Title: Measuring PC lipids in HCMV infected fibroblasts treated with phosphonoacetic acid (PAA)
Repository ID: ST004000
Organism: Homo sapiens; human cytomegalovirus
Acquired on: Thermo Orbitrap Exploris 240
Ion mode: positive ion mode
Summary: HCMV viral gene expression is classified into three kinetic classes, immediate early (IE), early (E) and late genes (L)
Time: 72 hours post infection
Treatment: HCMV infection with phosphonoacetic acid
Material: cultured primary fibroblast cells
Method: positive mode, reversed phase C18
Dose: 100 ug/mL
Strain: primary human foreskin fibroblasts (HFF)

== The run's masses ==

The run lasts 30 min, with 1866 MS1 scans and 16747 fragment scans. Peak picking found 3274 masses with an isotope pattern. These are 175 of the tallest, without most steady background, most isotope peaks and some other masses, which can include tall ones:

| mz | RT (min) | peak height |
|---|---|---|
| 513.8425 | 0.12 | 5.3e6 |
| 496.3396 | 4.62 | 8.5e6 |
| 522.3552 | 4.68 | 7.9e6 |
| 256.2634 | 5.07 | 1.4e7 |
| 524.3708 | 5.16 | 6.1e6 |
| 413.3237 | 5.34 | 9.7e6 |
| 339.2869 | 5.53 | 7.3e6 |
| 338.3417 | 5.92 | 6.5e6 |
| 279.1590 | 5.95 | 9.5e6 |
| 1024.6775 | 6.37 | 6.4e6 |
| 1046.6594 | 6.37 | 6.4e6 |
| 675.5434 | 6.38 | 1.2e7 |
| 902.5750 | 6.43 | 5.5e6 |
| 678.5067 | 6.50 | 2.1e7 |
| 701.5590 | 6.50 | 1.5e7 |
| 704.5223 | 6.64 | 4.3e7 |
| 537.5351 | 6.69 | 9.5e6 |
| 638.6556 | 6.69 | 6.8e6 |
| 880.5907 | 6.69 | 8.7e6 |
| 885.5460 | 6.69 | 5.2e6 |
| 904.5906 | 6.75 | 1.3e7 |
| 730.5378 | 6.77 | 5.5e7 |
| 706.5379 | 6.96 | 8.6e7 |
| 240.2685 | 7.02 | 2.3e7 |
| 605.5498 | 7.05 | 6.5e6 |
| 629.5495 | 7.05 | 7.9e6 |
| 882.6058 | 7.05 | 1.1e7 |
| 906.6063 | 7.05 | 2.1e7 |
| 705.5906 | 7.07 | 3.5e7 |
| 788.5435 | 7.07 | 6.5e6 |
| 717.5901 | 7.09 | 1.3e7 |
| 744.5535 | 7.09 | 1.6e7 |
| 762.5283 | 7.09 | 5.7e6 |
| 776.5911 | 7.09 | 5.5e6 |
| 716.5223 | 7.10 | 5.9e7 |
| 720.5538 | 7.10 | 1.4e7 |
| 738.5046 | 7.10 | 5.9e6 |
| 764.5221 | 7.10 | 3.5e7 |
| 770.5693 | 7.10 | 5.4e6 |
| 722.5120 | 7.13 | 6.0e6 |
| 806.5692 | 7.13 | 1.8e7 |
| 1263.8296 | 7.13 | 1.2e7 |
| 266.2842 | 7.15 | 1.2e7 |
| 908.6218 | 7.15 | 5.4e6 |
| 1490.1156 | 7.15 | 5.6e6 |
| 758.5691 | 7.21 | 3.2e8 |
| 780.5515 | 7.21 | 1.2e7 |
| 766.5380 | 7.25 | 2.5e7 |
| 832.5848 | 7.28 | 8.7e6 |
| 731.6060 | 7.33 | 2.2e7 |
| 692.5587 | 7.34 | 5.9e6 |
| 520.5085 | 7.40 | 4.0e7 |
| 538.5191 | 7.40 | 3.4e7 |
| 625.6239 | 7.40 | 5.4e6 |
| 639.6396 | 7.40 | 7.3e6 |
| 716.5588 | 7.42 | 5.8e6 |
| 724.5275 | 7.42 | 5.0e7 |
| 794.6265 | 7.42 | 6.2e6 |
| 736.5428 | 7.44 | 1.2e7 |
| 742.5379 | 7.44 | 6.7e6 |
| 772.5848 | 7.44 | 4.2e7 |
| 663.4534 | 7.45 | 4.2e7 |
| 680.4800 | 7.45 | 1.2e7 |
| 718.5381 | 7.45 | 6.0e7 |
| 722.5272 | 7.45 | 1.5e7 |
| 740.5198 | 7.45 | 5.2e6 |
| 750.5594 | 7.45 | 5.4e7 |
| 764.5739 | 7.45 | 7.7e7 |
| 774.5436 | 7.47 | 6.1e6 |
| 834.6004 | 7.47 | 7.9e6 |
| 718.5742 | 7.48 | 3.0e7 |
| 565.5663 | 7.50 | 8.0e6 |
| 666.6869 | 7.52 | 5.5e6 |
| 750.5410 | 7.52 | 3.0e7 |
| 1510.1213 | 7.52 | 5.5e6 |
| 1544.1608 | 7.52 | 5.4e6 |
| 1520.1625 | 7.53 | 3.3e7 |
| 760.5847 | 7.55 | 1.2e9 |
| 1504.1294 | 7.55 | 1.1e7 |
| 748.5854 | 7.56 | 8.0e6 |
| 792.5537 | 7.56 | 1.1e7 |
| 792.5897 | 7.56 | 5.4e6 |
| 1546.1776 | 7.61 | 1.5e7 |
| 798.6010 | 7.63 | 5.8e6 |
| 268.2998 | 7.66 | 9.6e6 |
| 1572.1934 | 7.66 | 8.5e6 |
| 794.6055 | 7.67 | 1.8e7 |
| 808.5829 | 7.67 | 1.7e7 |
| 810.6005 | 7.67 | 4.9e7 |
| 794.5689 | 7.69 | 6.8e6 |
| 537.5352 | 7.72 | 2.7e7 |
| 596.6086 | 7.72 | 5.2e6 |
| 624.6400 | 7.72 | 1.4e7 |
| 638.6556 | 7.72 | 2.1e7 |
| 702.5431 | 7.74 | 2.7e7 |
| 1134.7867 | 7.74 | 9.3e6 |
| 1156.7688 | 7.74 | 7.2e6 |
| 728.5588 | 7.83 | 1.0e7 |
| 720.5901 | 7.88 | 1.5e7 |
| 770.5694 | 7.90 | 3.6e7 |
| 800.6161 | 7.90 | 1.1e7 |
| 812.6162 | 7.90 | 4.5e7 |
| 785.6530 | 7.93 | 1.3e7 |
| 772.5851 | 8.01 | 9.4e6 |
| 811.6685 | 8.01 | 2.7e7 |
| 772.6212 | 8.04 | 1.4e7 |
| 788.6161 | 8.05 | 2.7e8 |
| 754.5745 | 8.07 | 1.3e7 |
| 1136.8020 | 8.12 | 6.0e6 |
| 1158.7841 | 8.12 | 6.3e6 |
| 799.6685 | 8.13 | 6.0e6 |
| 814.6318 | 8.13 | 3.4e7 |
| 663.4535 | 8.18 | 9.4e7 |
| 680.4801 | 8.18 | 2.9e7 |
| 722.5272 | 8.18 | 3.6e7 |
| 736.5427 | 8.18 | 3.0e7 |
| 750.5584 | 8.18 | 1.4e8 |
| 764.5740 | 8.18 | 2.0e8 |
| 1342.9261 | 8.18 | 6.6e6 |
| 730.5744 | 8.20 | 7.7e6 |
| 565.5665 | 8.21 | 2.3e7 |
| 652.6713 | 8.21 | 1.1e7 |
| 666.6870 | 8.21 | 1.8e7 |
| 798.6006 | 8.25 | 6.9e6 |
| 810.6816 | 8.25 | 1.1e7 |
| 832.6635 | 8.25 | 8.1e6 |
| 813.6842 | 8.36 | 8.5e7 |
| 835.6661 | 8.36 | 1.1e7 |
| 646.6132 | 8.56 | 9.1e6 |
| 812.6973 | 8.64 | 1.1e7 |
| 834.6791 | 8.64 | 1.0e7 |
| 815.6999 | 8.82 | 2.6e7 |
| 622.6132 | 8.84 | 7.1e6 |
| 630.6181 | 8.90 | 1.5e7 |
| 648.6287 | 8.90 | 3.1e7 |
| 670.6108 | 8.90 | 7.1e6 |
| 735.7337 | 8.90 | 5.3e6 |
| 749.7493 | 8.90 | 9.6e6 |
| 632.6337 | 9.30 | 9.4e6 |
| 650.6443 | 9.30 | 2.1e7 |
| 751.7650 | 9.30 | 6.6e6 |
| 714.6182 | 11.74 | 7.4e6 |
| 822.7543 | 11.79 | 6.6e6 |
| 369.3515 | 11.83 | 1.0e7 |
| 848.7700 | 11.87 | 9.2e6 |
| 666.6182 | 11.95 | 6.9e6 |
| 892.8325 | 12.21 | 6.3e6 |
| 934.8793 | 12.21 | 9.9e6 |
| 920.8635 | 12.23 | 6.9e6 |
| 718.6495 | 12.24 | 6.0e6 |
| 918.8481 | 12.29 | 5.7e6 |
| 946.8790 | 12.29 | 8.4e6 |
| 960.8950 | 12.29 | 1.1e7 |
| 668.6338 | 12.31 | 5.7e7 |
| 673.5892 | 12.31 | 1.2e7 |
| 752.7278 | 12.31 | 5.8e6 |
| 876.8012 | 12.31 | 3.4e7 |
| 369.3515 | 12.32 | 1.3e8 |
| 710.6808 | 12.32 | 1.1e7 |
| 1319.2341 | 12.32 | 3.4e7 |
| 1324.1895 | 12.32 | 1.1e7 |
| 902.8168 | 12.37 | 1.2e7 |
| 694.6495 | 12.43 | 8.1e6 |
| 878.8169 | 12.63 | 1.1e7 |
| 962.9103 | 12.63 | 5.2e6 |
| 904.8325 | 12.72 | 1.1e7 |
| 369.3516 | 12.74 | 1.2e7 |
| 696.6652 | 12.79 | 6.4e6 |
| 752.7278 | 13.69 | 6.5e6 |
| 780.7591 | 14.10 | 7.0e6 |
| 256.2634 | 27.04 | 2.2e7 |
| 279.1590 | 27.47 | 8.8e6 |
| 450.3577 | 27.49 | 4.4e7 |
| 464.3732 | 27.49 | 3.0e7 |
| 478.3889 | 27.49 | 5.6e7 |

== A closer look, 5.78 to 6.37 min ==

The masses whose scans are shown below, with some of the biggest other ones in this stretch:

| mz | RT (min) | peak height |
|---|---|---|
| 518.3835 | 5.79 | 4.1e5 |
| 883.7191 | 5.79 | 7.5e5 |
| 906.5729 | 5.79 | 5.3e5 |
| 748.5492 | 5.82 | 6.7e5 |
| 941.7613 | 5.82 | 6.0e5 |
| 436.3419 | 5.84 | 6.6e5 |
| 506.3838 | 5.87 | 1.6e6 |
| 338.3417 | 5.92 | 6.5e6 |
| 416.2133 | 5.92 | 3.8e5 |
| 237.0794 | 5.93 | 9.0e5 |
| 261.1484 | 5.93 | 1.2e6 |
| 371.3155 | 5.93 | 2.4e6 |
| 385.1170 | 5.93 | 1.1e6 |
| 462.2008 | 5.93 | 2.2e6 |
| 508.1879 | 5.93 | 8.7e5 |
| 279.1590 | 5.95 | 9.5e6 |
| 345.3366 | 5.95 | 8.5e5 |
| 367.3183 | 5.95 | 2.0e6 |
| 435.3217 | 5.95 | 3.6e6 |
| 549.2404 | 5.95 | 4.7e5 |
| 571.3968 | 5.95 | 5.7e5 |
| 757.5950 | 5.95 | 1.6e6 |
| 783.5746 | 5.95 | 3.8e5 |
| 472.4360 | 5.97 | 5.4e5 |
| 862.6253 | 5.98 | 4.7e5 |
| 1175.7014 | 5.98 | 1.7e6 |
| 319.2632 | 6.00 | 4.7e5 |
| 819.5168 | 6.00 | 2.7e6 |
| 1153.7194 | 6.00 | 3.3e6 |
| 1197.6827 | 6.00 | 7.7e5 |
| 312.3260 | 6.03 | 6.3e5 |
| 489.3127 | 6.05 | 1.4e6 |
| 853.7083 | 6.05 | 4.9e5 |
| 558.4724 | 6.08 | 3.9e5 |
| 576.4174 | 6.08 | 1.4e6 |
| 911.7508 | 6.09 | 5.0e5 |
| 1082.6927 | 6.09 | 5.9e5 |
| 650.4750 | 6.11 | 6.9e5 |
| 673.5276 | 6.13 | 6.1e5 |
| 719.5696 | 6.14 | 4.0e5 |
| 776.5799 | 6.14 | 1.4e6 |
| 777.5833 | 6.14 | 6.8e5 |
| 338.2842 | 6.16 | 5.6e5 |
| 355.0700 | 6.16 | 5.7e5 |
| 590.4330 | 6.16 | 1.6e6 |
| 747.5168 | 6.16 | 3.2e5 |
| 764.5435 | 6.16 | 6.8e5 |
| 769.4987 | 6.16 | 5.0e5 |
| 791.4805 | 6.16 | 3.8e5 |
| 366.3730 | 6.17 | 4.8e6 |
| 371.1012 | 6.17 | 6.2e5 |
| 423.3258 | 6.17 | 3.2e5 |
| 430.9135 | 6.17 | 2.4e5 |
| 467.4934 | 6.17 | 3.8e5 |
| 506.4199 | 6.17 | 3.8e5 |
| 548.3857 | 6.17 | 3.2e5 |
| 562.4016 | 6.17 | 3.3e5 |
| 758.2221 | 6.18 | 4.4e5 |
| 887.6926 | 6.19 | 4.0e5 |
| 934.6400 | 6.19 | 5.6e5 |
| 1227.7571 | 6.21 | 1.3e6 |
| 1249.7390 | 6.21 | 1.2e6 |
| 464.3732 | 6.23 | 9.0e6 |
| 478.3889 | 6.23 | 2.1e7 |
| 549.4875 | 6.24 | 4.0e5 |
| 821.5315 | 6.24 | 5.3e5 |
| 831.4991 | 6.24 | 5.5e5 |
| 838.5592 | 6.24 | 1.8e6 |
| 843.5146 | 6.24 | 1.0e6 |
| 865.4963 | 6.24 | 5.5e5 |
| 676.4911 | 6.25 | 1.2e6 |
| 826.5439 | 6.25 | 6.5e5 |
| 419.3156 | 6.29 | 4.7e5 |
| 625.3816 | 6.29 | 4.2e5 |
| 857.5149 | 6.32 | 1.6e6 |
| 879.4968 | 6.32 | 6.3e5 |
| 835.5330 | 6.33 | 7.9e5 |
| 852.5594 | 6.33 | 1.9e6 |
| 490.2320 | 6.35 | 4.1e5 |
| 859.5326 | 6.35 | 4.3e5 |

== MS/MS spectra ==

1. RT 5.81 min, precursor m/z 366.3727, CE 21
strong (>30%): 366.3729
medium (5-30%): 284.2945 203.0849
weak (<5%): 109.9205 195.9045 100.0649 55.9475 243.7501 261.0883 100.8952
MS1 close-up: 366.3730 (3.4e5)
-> Composition C24H48NO+; not identified further. This scan alone may not settle the call.

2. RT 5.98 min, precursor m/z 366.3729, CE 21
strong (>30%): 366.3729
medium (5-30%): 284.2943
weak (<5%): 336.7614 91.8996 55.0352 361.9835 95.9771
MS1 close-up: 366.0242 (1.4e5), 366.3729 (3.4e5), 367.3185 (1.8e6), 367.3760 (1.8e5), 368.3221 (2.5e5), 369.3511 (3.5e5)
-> Tentative composition C24H48NO+.
Fragment ions: 284.2943 = C18H38NO+ (C6H10 lost); 366.3729 = precursor
Structure candidates for C24H47NO [M+H]+, most likely first: N-cyclohexyloctadecanamide, CCCCCCCCCCCCCCCCCC(=O)NC1CCCCC1 (12%); something else (88%)

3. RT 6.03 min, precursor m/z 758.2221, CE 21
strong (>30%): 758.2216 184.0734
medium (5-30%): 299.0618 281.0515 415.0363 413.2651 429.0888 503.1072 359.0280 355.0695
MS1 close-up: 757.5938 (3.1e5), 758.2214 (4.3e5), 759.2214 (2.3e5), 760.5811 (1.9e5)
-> No confident match or formula.

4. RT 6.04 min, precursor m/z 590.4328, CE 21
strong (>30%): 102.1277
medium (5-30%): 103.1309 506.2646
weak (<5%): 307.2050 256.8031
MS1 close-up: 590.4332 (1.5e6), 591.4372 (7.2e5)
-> Tentative formulas, best first: C35H61NO4P+ 0.11.

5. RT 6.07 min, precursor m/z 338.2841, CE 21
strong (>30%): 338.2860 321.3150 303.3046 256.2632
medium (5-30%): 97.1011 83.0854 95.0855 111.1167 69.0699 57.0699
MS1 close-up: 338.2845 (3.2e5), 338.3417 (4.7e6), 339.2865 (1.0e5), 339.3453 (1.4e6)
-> Unknown. The spectrum may be mixed.

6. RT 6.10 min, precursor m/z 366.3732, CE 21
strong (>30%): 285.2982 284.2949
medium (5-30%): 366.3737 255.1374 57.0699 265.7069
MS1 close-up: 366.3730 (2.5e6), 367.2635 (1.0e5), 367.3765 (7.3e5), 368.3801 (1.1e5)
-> Composition C24H48NO+; not identified further. This scan alone may not settle the call. Some main peaks are unassigned, so the spectrum may be mixed.

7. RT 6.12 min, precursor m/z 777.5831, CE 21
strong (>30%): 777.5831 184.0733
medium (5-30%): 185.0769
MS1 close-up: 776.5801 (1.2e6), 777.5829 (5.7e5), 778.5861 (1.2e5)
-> A weak lead: PC O-34:2;O2, C42H82NO9P, [M+H]+. What was isolated is the M+1 isotope of that ion.

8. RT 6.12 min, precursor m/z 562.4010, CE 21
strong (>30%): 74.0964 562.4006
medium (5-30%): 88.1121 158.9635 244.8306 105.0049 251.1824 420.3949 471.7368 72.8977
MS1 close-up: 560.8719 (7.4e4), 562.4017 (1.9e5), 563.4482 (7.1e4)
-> No annotation.

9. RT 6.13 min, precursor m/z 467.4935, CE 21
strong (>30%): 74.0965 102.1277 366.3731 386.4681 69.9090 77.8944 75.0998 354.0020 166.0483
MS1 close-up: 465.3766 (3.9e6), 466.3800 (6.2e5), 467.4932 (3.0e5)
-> Tentative composition C30H63N2O+.
Fragment ions: 74.0965 = C4H12N+; 102.1277 = C6H16N+; 366.3731 = C24H48NO+

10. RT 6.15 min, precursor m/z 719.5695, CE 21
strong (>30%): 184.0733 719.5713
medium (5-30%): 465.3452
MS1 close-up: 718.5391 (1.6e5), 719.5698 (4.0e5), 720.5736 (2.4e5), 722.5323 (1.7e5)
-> Ion C39H80N2O7P+, likely [M+H]+ of C39H79N2O7P; structure open.
Fragment ions: 184.0733 = C5H15NO4P+; 465.3452 = C23H50N2O5P+; 719.5713 = precursor

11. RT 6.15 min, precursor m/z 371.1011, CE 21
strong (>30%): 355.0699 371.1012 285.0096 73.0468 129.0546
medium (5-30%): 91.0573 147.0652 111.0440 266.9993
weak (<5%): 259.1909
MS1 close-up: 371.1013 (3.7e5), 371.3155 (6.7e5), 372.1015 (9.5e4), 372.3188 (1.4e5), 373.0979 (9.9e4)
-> Reads as siloxane background ion. The spectrum may be mixed.

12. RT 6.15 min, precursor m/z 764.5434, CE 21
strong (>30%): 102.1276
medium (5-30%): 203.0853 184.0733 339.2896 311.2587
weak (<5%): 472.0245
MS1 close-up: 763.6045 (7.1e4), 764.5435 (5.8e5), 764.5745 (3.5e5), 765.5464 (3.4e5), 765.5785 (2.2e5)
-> Probably PS 34:0, C40H78NO10P, as [M+H]+.
Fragment ions: 102.1276 = C6H16N+; 184.0733 = C5H15NO4P+; 203.0853 = C16H11+; 311.2587 = C19H35O3+; 339.2896 = C21H39O3+

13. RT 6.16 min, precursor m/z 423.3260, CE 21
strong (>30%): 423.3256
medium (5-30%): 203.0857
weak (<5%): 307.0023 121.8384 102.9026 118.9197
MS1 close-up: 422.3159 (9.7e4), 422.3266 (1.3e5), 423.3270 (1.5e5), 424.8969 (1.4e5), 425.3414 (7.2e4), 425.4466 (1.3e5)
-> Tentative formulas, best first: C29H43O2+ 0.18.

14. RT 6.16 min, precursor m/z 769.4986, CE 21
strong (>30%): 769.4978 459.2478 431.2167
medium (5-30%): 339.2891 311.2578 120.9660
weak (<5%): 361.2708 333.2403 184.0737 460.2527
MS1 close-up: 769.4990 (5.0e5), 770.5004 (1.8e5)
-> Tentative composition C40H75NaO10P+. Likely class: Glycerophospholipids.
Fragment ions: 311.2578 = C19H35O3+; 333.2403 = C19H34NaO3+; 339.2891 = C21H39O3+; 361.2708 = C21H38NaO3+; 431.2167 = C19H37NaO7P+; 459.2478 = C21H41NaO7P+; 769.4978 = precursor

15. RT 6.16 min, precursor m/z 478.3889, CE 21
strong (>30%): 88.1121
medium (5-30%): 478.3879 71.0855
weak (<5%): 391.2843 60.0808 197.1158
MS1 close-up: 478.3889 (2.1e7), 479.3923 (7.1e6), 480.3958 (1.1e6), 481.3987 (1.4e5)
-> Tentative composition C29H52NO4+.
Fragment ions: 71.0855 = C5H11+; 88.1121 = C5H14N+; 478.3879 = precursor

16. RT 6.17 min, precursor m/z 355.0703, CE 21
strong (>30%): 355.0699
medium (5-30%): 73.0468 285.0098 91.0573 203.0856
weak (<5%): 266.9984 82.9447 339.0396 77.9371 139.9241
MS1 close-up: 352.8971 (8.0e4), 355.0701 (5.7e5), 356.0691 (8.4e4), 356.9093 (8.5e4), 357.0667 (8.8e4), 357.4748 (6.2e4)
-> Reads as siloxane background ion.

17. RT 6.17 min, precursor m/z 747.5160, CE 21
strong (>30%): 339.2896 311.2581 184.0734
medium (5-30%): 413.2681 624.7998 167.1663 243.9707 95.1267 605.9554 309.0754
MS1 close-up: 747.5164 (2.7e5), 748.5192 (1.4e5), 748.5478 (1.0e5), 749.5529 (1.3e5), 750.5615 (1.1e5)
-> Appears at about the same time as scan 14, and the two masses fit one molecule, C40H75O10P, as [M+Na]+ there and [M+H]+ here. Without that clue: Tentative formulas, best first: C42H71N2O9+ 0.24.

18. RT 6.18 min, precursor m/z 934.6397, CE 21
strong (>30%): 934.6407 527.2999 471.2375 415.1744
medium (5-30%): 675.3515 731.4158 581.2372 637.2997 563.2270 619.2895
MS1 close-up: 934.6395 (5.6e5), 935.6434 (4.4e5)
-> Tentatively CC(C)(C)c1cc(CCC(=O)OCC(CO)(COC(=O)CCc2cc(C(C)(C)C)c(O)c(C(C)(C)C)c2)COC(=O)CCc2cc(C(C)(C)C)c(O)c(C(C)(C)C)c2)cc(C(C)(C)C)c1O or a related isomer (C56H84O10, [M+NH4]+).
Fragment ions: 415.1744 = C23H27O7+; 471.2375 = C27H35O7+; 527.2999 = C31H43O7+; 581.2372 = C32H37O10+; 637.2997 = C36H45O10+; 934.6407 = precursor
Structure candidates for C56H84O10 [M+NH4]+, most likely first: CC(C)(C)c1cc(CCC(=O)OCC(CO)(COC(=O)CCc2cc(C(C)(C)C)c(O)c(C(C)(C)C)c2)COC(=O)CCc2cc(C(C)(C)C)c(O)c(C(C)(C)C)c2)cc(C(C)(C)C)c1O (39%); something else (61%)

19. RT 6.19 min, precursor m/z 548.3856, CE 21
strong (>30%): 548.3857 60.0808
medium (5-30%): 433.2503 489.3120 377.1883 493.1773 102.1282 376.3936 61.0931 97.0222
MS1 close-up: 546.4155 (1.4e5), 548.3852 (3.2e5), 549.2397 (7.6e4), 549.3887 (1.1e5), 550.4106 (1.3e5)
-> Tentative formulas, best first: C32H55NO4P+ 0.19. Neutral losses: C3H9N to 489.3120.

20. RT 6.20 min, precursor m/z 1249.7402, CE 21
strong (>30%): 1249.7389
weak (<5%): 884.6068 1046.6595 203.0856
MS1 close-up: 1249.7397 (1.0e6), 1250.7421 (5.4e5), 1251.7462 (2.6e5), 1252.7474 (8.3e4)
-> Tentatively CCCCCCCCCCCCCC=CC(O)C(COC1OC(CO)C(OC2OC(COC3OC(CO)C(O)C(O)C3NC(C)=O)C(O)C(OC3OC(CO)C(O)C(O)C3O)C2O)C(O)C1O)NC(=O)CCCCCCCCCCCCCCC or a related isomer (C60H110N2O23, [M+Na]+). Another ion of the same compound would help confirm this.
Fragment ions: 203.0856 = C16H11+; 1046.6595 = C52H97NNaO18+; 1249.7389 = precursor

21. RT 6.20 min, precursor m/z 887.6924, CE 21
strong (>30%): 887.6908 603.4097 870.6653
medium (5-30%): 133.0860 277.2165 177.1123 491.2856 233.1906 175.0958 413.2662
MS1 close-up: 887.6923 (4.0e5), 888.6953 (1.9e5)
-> Neutral losses: NH3 to 870.6653.

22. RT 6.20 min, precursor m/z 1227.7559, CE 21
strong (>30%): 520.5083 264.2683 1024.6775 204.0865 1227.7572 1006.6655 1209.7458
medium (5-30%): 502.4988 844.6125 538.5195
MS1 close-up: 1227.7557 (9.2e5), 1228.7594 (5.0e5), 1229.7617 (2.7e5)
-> Elutes with scan 20, and together they fit one molecule, C60H110N2O23, as [M+Na]+ there and [M+H]+ here. That would make the ion C60H111N2O23+.
Fragment ions: 204.0865 = C8H14NO5+; 264.2683 = C18H34N+; 502.4988 = C34H64NO+; 844.6125 = C46H86NO12+; 1006.6655 = C52H96NO17+; 1024.6775 = C52H98NO18+; 1209.7458 = C60H109N2O22+ (H2O lost); 1227.7572 = precursor

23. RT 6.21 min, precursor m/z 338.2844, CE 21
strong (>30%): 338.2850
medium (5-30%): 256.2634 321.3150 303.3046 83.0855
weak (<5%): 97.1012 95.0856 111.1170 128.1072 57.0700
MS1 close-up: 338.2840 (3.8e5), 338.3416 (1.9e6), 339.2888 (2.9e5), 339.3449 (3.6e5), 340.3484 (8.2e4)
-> No confident match or formula. The spectrum may be mixed.

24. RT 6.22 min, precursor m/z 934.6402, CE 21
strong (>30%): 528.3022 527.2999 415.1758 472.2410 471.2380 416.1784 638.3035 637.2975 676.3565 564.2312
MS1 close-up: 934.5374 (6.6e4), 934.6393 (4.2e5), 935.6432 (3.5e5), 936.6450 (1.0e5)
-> Tentative composition C56H88NO10+. This scan alone may not settle the call.

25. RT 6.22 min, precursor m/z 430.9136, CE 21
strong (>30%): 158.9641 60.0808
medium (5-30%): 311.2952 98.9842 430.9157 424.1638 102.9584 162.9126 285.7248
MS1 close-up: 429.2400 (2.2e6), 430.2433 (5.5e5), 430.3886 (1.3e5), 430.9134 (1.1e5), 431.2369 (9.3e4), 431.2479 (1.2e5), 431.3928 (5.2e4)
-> Reads as salt cluster ion. The spectrum may be mixed.

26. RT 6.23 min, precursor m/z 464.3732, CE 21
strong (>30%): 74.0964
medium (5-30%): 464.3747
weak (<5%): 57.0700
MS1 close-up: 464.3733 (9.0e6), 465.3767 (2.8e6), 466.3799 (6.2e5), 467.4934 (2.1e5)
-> Tentative composition C28H50NO4+.
Fragment ions: 74.0964 = C4H12N+; 464.3747 = precursor

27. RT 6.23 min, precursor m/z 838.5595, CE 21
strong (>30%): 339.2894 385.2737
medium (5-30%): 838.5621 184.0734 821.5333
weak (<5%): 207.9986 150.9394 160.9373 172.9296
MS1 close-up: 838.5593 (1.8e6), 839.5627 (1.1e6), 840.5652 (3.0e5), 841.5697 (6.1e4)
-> Tentative composition C46H81NO10P+.
Fragment ions: 184.0734 = C5H15NO4P+; 339.2894 = C21H39O3+; 385.2737 = C25H37O3+; 821.5333 = C46H78O10P+ (NH3 lost); 838.5621 = precursor

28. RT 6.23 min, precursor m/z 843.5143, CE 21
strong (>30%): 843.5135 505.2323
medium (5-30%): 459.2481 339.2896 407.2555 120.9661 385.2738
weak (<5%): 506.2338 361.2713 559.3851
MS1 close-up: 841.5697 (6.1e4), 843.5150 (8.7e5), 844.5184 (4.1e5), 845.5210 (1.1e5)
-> Appears at about the same time as scan 27, and the two masses fit one molecule, C46H77O10P, as [M+NH4]+ there and [M+Na]+ here. So this ion is probably C46H77NaO10P+.
Fragment ions: 339.2896 = C21H39O3+; 361.2713 = C21H38NaO3+; 385.2738 = C25H37O3+; 459.2481 = C21H41NaO7P+; 505.2323 = C25H39NaO7P+; 843.5135 = precursor

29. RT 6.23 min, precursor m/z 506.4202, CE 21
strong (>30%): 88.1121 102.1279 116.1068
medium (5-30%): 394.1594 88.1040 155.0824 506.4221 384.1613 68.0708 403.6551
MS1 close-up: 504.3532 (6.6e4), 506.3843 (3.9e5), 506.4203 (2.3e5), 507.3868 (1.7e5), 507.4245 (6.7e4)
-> Tentative formulas, best first: C31H56NO4+ 0.63. If C31H56NO4+: fragment formulas: 116.1068 C6H14NO+, 102.1279 C6H16N+, 88.1121 C5H14N+. The spectrum may be mixed.

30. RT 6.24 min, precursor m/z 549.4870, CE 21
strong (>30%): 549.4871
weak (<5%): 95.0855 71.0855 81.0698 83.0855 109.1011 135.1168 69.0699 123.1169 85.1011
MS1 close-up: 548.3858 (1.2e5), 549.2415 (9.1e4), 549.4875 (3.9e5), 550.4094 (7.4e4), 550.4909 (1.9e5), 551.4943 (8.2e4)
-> Ion C35H65O4+, likely [M+H-H2O]+ of C35H66O5; structure open.
Fragment ions: 69.0699 = C5H9+; 71.0855 = C5H11+; 81.0698 = C6H9+; 83.0855 = C6H11+; 85.1011 = C6H13+; 95.0855 = C7H11+; 109.1011 = C8H13+; 123.1169 = C9H15+; 135.1168 = C10H15+; 549.4871 = precursor

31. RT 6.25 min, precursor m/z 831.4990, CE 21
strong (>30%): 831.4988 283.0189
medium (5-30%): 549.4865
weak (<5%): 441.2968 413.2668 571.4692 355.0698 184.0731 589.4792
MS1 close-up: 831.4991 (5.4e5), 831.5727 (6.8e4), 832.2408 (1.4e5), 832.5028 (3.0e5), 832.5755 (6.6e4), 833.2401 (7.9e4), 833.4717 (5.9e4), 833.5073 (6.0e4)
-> Ion C41H77NaO13P+, likely [M+Na]+ of C41H77O13P; structure open. Likely class: Glycerophospholipids.
Fragment ions: 283.0189 = C6H13NaO9P+; 571.4692 = C35H64NaO4+; 831.4988 = precursor

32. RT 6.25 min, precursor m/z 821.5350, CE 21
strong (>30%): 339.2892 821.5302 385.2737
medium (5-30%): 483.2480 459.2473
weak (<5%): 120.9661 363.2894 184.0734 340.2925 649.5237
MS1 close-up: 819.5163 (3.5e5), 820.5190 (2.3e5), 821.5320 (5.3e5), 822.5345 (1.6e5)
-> Elutes with scan 27, and together they fit one molecule, C46H77O10P, as [M+NH4]+ there and [M+H]+ here. The ion is then C46H78O10P+.
Fragment ions: 339.2892 = C21H39O3+; 363.2894 = C23H39O3+; 385.2737 = C25H37O3+; 821.5302 = precursor

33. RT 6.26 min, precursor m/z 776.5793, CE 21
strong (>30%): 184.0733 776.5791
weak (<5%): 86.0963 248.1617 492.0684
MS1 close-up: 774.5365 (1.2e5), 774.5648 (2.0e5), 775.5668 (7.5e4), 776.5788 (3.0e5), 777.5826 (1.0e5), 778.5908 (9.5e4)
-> Probably PC 34:1;O, C42H82NO9P, as [M+H]+.
Fragment ions: 184.0733 = C5H15NO4P+; 776.5791 = precursor

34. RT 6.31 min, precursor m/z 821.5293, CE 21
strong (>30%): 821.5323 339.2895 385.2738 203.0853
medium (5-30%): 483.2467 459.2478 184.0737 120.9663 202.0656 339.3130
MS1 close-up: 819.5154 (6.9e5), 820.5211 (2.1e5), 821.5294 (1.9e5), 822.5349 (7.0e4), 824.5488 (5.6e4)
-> Elutes with scan 27, and the two masses fit one molecule, C46H77O10P, as [M+NH4]+ there and [M+H]+ here. Without that clue: Composition C44H79NaO10P+; not identified further. Another ion of the same compound would help confirm this.
Fragment ions: 203.0853 = C16H11+; 339.2895 = C21H39O3+; 385.2738 = C25H37O3+; 459.2478 = C21H41NaO7P+; 483.2467 = C23H41NaO7P+; 821.5323 = precursor

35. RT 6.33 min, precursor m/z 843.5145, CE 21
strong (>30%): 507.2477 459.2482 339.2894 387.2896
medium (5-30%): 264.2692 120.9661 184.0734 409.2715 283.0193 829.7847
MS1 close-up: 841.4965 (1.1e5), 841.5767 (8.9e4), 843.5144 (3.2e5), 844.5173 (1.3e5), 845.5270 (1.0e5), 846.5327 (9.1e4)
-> Comes out with scan 32, and together they fit one molecule, C46H77O10P, as [M+H]+ there and [M+Na]+ here. The ion is then C46H77NaO10P+.
Fragment ions: 283.0193 = C6H13NaO9P+; 339.2894 = C21H39O3+; 387.2896 = C25H39O3+; 459.2482 = C21H41NaO7P+; 507.2477 = C25H41NaO7P+

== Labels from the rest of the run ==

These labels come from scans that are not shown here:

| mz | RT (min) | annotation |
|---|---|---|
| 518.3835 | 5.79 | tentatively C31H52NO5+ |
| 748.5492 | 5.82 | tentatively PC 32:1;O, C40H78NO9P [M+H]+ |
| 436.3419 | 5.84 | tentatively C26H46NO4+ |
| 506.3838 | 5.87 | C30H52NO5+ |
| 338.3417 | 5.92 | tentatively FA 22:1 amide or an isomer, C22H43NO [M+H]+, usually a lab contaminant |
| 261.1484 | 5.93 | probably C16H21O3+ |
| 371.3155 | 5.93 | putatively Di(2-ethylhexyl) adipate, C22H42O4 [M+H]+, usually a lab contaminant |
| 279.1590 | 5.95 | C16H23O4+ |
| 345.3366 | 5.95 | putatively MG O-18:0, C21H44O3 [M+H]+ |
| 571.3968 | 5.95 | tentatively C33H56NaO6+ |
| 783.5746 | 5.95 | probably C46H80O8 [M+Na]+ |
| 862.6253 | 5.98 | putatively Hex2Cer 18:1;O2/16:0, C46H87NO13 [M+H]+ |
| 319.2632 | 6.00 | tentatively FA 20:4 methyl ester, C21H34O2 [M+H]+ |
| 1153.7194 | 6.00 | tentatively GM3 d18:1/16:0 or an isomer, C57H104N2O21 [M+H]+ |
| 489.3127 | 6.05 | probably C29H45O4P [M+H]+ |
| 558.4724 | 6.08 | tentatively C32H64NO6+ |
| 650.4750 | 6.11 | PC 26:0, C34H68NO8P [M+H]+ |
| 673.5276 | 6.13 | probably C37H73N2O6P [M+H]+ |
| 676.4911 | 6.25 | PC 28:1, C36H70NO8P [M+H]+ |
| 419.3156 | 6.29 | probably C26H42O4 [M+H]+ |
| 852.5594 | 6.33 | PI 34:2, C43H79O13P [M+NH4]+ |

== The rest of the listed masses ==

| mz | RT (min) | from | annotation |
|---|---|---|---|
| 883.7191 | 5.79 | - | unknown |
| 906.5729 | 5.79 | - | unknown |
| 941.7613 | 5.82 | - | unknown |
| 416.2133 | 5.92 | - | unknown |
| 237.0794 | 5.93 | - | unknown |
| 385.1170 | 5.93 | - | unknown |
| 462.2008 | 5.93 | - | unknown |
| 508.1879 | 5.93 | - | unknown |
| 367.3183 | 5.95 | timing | probably [M+Na]+ of the molecule that gives 345.3366 (putatively MG O-18:0) |
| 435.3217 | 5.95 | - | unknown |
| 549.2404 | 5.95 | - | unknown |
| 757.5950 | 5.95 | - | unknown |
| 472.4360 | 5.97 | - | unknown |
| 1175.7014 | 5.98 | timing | probably [M+Na]+ of the molecule that gives 1153.7194 (tentatively GM3 d18:1/16:0 or an isomer) |
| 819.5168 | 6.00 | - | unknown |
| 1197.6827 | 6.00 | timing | probably [M+2Na-H]+ of the molecule that gives 1153.7194 (tentatively GM3 d18:1/16:0 or an isomer) |
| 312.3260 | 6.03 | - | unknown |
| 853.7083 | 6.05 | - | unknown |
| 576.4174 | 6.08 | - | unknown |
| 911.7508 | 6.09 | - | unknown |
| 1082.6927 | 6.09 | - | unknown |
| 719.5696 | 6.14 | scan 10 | probably C39H79N2O7P [M+H]+ |
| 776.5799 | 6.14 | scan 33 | likely PC 34:1;O, C42H82NO9P [M+H]+ |
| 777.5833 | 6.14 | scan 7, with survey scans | probably an isotope peak of 776.5799 |
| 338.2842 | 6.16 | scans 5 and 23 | unknown |
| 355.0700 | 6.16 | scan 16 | probably a siloxane background ion |
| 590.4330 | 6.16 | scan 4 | unknown |
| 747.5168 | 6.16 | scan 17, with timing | probably [M+H]+ of the molecule that gives 769.4987 (tentatively C40H75O10P) |
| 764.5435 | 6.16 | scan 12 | likely PS 34:0, C40H78NO10P [M+H]+ |
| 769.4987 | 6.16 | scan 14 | tentatively C40H75NaO10P+, which with 747.5168 and 791.4805 fits [M+Na]+ of C40H75O10P |
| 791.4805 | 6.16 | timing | probably [M+2Na-H]+ of the molecule that gives 769.4987 (tentatively C40H75O10P) |
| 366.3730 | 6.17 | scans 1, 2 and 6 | probably C24H48NO+ |
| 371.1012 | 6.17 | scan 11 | probably a siloxane background ion |
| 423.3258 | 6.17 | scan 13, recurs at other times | unknown (perhaps background, or a peak's tail) |
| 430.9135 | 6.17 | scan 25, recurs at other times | probably a salt cluster ion (perhaps background, or a peak's tail) |
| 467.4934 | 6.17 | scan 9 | tentatively C30H63N2O+ |
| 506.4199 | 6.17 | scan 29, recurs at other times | unknown (perhaps background, or a peak's tail) |
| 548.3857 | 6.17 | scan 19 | unknown |
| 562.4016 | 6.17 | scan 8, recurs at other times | unknown (perhaps background, or a peak's tail) |
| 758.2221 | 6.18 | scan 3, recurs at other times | unknown (perhaps background, or a peak's tail) |
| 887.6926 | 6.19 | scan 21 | unknown |
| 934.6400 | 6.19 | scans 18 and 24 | tentatively CC(C)(C)c1cc(CCC(=O)OCC(CO)(COC(=O)CCc2cc(C(C)(C)C)c(O)c(C(C)(C)C)c2)COC(=O)CCc2cc(C(C)(C)C)c(O)c(C(C)(C)C)c2)cc(C(C)(C)C)c1O or an isomer, C56H84O10 [M+NH4]+, usually a lab contaminant |
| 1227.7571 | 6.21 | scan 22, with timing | probably [M+H]+ of the molecule that gives 1249.7390 (C60H110N2O23) |
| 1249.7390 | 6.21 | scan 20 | tentatively CCCCCCCCCCCCCC=CC(O)C(COC1OC(CO)C(OC2OC(COC3OC(CO)C(O)C(O)C3NC(C)=O)C(O)C(OC3OC(CO)C(O)C(O)C3O)C2O)C(O)C1O)NC(=O)CCCCCCCCCCCCCCC or an isomer, C60H110N2O23 [M+Na]+ |
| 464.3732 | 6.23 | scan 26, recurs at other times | tentatively C28H50NO4+ (perhaps background, or a peak's tail) |
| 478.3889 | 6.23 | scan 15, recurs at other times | tentatively C29H52NO4+ (perhaps background, or a peak's tail) |
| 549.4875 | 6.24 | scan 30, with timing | C35H65O4+, probably an in-source fragment of the molecule that gives 831.4991 (C41H77O13P) |
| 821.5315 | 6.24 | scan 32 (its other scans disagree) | probably C46H77O10P [M+H]+ |
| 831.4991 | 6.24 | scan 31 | probably C41H77O13P [M+Na]+ |
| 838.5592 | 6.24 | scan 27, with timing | probably [M+NH4]+ of the molecule that gives 821.5315 (C46H77O10P) |
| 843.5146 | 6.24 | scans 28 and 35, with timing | probably [M+Na]+ of the molecule that gives 821.5315 (C46H77O10P) |
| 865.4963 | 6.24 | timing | probably [M+2Na-H]+ of the molecule that gives 821.5315 (C46H77O10P) |
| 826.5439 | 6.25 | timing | probably [M+NH4]+ of the molecule that gives 831.4991 (C41H77O13P) |
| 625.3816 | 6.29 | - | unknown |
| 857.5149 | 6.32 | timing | probably [M+Na]+ of the molecule that gives 852.5594 (PI 34:2) |
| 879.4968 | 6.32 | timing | probably [M+2Na-H]+ of the molecule that gives 852.5594 (PI 34:2) |
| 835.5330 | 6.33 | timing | probably [M+H]+ of the molecule that gives 852.5594 (PI 34:2) |
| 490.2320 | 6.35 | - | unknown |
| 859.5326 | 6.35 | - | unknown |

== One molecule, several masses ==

- At 5.95 min, 2 masses probably come from one molecule, putatively MG O-18:0 (C21H44O3): 345.3366 [M+H]+ and 367.3183 [M+Na]+.
- At 6.00 min, 3 masses probably come from one molecule, tentatively GM3 d18:1/16:0 or an isomer (C57H104N2O21): 1153.7194 [M+H]+, 1175.7014 [M+Na]+ and 1197.6827 [M+2Na-H]+.
- At 6.16 min, 3 masses probably come from one molecule, C40H75O10P: 769.4987 [M+Na]+, 747.5168 [M+H]+ and 791.4805 [M+2Na-H]+.
- At 6.21 min, 2 masses probably come from one molecule, tentatively CCCCCCCCCCCCCC=CC(O)C(COC1OC(CO)C(OC2OC(COC3OC(CO)C(O)C(O)C3NC(C)=O)C(O)C(OC3OC(CO)C(O)C(O)C3O)C2O)C(O)C1O)NC(=O)CCCCCCCCCCCCCCC or an isomer (C60H110N2O23): 1249.7390 [M+Na]+ and 1227.7571 [M+H]+.
- At 6.24 min, 3 masses probably come from one molecule, C41H77O13P: 831.4991 [M+Na]+, 826.5439 [M+NH4]+ and 549.4875 fragment.
- At 6.24 min, 4 masses probably come from one molecule, C46H77O10P: 821.5315 [M+H]+, 843.5146 [M+Na]+, 838.5592 [M+NH4]+ and 865.4963 [M+2Na-H]+.
- At 6.33 min, 4 masses probably come from one molecule, PI 34:2 (C43H79O13P): 852.5594 [M+NH4]+, 835.5330 [M+H]+, 857.5149 [M+Na]+ and 879.4968 [M+2Na-H]+.